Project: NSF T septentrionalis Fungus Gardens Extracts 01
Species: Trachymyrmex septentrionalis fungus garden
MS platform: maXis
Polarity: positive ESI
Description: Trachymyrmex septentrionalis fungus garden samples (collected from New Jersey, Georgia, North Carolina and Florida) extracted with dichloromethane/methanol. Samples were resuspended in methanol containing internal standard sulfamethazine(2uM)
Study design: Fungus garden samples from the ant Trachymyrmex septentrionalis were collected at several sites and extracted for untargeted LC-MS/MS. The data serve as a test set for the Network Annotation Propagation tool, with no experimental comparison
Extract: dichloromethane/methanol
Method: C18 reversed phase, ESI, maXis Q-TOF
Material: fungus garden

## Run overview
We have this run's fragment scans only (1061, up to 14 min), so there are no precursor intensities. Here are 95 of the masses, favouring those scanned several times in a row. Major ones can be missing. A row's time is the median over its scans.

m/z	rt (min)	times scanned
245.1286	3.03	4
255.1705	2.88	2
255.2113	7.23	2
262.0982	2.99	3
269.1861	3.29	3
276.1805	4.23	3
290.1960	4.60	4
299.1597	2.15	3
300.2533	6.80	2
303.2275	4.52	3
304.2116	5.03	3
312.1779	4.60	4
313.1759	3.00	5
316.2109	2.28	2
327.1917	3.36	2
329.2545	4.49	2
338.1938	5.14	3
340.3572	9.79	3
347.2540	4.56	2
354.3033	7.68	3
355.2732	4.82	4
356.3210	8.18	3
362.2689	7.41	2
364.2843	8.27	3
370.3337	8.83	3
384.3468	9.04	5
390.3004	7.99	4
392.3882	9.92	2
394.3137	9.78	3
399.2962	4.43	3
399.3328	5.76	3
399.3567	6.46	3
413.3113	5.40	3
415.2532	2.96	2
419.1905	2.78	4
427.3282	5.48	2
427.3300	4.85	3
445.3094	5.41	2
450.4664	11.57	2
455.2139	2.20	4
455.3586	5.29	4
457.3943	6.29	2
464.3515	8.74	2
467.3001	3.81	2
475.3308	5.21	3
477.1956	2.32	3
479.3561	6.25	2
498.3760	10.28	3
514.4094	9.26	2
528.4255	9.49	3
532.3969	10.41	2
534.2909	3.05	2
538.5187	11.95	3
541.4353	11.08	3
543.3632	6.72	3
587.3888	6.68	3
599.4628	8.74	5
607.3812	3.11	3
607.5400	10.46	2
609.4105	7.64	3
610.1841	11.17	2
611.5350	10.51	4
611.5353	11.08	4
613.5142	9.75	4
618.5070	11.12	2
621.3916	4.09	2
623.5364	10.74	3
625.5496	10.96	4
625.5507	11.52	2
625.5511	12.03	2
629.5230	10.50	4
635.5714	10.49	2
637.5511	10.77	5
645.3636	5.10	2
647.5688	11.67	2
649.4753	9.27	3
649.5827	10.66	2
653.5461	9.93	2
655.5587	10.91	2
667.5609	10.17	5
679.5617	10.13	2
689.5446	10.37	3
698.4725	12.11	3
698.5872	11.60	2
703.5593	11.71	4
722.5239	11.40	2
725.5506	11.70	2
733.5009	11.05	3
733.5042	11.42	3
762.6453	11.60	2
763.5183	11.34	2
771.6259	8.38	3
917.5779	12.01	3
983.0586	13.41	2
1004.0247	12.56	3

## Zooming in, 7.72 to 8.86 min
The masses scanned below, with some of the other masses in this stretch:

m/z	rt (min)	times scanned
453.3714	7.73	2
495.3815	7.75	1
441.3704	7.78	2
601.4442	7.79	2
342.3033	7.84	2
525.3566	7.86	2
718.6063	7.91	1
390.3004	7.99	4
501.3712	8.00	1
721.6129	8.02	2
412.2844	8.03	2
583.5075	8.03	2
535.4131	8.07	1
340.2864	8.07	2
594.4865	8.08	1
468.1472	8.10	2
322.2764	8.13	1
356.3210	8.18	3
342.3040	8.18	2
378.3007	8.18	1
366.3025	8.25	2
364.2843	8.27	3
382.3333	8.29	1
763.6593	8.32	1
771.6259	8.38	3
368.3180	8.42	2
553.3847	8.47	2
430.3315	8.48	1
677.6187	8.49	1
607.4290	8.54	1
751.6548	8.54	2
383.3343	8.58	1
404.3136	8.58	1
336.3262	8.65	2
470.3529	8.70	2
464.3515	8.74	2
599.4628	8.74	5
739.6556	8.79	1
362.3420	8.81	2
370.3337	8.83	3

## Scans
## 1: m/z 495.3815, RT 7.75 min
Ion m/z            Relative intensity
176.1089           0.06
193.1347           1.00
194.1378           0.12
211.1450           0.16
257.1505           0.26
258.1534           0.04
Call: Ranked ion formulas (unconfirmed): C26H56O6P+, score 0.19. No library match.

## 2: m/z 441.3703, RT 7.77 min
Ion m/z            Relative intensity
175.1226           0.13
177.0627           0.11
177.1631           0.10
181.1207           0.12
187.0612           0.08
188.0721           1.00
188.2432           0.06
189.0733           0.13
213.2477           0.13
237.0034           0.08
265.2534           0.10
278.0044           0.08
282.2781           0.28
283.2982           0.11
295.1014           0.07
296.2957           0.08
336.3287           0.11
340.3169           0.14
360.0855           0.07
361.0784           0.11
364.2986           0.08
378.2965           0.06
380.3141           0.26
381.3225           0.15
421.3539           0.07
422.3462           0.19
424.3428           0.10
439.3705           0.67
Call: Best ion formula, uncertain: C30H49O2+. A better scan would help confirm this. Much of the strong signal is not assigned to this ion.

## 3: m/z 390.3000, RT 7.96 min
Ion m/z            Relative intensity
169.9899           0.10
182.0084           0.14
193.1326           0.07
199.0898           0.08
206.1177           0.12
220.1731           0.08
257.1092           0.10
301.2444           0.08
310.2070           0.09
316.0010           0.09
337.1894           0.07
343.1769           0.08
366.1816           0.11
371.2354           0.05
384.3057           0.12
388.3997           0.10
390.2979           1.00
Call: Best ion formula, uncertain: C24H40NO3+.

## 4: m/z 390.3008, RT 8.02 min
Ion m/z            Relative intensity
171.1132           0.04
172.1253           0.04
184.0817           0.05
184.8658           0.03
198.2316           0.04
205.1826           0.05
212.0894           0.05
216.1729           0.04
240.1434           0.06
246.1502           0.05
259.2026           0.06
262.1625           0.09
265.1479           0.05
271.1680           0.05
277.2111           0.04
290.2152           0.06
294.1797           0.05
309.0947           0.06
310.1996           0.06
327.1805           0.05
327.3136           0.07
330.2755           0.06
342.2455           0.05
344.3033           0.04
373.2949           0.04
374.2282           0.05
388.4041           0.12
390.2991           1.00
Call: Best ion formula, uncertain: C24H40NO3+. A better scan would help confirm this.

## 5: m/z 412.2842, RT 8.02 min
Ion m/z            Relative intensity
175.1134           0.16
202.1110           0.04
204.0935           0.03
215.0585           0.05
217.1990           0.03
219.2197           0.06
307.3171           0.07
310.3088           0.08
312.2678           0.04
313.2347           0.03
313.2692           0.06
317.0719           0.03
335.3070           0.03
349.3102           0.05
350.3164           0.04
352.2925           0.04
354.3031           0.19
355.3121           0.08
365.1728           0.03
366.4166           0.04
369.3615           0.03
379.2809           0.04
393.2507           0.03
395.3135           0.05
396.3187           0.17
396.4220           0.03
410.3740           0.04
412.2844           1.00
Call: Best ion formula, uncertain: C26H38NO3+.

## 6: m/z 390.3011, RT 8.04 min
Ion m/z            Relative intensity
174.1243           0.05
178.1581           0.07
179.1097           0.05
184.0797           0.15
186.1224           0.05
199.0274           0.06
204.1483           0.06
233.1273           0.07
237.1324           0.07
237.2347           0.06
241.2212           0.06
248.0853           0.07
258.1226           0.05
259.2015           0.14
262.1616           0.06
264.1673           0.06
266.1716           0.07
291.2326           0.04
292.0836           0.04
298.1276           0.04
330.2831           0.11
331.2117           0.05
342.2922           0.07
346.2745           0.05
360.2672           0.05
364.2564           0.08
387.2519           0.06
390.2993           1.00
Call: Best ion formula, uncertain: C24H40NO3+. A better scan would help confirm this.

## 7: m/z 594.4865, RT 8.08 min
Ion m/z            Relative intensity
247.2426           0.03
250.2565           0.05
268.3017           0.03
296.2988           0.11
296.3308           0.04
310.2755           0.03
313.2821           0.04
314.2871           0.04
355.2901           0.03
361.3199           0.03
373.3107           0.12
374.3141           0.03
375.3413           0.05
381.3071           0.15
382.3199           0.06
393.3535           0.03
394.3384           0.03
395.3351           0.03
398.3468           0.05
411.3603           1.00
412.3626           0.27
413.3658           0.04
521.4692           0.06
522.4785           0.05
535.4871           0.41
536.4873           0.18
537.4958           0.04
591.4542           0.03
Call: Ranked ion formulas (unconfirmed): C39H64NO3+, score 0.39. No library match.

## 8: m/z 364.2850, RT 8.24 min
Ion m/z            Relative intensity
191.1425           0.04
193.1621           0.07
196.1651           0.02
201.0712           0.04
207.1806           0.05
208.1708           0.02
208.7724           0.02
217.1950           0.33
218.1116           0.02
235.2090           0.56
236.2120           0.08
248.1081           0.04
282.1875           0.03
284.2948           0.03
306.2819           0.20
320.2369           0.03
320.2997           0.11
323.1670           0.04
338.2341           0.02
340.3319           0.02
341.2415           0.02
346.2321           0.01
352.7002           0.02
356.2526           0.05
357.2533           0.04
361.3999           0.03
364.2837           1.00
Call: Best ion formula, uncertain: C22H38NO3+.

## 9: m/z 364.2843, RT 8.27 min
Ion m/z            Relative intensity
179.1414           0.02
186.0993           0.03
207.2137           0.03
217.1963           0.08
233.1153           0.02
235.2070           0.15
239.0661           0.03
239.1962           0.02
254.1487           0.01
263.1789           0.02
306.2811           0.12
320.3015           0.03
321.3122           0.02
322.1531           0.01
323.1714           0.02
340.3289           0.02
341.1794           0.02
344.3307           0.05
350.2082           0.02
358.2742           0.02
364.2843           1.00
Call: Best ion formula, uncertain: C22H38NO3+. A better scan would help confirm this.

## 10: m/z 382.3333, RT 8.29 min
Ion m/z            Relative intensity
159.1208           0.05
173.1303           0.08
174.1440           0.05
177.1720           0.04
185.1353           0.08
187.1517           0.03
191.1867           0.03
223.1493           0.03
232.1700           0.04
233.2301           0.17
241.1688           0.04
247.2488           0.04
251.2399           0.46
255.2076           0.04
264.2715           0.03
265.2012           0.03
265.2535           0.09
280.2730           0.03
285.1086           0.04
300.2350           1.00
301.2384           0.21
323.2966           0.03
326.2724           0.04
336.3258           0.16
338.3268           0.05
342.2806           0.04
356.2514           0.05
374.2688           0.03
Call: The ion is C23H44NO3+. A better scan would help confirm this.

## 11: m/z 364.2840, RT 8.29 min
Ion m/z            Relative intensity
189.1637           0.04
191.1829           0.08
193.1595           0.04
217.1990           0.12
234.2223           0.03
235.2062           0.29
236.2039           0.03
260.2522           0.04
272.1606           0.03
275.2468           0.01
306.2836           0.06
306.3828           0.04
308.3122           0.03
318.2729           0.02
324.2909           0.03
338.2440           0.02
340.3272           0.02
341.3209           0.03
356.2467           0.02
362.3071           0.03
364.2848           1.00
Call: Best ion formula, uncertain: C22H38NO3+.

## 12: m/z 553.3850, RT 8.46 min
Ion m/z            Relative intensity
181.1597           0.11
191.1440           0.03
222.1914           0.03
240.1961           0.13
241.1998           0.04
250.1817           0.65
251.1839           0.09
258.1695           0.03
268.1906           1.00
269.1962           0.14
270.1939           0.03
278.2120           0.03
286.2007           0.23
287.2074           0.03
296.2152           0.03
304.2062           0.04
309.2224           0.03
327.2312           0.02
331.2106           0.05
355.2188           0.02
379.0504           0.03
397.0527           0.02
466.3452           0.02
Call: Best ion formula, uncertain: C30H53N2O7+.

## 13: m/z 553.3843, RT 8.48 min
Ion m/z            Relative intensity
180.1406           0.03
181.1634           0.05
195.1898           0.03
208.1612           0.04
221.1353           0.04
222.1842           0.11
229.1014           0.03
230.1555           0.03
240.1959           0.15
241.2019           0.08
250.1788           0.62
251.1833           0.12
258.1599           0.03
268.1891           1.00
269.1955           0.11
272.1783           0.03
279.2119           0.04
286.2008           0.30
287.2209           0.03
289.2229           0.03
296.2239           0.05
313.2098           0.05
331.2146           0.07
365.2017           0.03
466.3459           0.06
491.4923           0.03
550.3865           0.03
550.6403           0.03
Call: Best ion formula, uncertain: C30H53N2O7+.

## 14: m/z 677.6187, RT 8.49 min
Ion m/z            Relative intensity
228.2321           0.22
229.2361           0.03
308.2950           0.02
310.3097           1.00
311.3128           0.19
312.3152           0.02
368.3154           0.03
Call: Ranked ion formulas (unconfirmed): C42H81N2O4+, score 0.67. The first would be C42H80N2O4 as [M+H]+. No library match.

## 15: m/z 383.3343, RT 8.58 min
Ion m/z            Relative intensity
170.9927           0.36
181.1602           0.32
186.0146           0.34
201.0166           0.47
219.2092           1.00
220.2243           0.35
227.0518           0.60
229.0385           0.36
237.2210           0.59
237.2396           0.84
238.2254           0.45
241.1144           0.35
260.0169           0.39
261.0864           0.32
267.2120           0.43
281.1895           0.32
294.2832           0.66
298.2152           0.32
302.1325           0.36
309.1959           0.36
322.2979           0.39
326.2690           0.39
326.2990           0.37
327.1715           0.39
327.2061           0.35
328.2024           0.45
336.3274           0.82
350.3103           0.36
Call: The ion is C23H44NO3+. What was isolated is the M+1 isotope of that ion.

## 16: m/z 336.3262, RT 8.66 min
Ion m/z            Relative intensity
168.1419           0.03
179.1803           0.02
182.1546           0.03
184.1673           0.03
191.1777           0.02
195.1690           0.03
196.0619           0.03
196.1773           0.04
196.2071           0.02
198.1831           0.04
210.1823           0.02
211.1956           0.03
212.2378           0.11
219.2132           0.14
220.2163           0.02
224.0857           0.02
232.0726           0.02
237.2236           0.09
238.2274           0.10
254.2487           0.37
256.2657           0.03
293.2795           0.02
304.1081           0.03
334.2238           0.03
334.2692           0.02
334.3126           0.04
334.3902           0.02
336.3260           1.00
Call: The ion is C22H42NO+. A better scan would help confirm this.

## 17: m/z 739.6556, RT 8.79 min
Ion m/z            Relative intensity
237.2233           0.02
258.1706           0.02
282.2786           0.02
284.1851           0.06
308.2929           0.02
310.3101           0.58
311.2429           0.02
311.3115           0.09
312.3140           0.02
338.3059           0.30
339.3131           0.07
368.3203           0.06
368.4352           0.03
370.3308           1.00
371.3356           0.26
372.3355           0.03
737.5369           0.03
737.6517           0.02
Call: Best ion formula, uncertain: C44H87N2O6+.

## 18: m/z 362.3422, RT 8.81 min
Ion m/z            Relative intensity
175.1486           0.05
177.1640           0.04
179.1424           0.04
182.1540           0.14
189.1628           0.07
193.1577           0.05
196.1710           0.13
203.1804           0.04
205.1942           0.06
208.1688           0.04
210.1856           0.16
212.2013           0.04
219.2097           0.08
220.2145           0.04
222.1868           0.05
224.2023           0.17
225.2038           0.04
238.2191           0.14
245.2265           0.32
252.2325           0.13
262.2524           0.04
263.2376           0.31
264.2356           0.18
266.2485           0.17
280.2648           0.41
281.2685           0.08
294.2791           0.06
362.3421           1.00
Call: Neutral losses: C5H8 to 294.2791. The ion is C24H44NO+.

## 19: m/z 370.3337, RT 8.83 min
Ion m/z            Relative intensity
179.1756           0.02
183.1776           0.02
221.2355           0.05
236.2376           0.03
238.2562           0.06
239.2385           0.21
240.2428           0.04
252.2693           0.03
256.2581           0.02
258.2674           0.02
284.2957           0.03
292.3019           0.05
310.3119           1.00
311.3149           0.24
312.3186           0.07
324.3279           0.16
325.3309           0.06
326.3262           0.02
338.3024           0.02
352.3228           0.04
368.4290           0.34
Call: Neutral losses: CH2O2 to 324.3279, C2H4O2 to 310.3119. Formula: undetermined. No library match.

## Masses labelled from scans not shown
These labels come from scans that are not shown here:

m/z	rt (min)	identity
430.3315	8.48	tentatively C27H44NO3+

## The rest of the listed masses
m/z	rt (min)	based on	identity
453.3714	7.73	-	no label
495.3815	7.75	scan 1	no label
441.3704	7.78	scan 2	tentatively C30H49O2+ (the spectrum may be mixed)
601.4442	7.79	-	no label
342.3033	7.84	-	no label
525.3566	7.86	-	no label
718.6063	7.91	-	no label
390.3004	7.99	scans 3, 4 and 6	tentatively C24H40NO3+
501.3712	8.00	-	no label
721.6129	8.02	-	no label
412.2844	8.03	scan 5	tentatively C26H38NO3+
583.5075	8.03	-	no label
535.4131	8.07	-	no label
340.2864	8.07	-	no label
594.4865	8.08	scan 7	no label
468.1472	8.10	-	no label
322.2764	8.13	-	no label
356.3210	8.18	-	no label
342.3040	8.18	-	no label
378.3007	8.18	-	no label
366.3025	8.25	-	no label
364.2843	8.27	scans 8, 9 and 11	tentatively C22H38NO3+
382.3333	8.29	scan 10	probably C23H44NO3+
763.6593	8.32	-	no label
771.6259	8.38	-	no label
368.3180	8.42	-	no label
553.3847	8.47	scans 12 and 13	tentatively C30H53N2O7+
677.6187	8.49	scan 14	no label
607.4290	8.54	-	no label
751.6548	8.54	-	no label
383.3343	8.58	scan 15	perhaps an isotope peak of C23H44NO3+
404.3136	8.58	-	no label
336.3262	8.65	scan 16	probably C22H42NO+
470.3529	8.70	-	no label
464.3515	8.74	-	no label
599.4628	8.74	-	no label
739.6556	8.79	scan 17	tentatively C44H87N2O6+
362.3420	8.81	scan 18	C24H44NO+
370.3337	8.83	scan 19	no label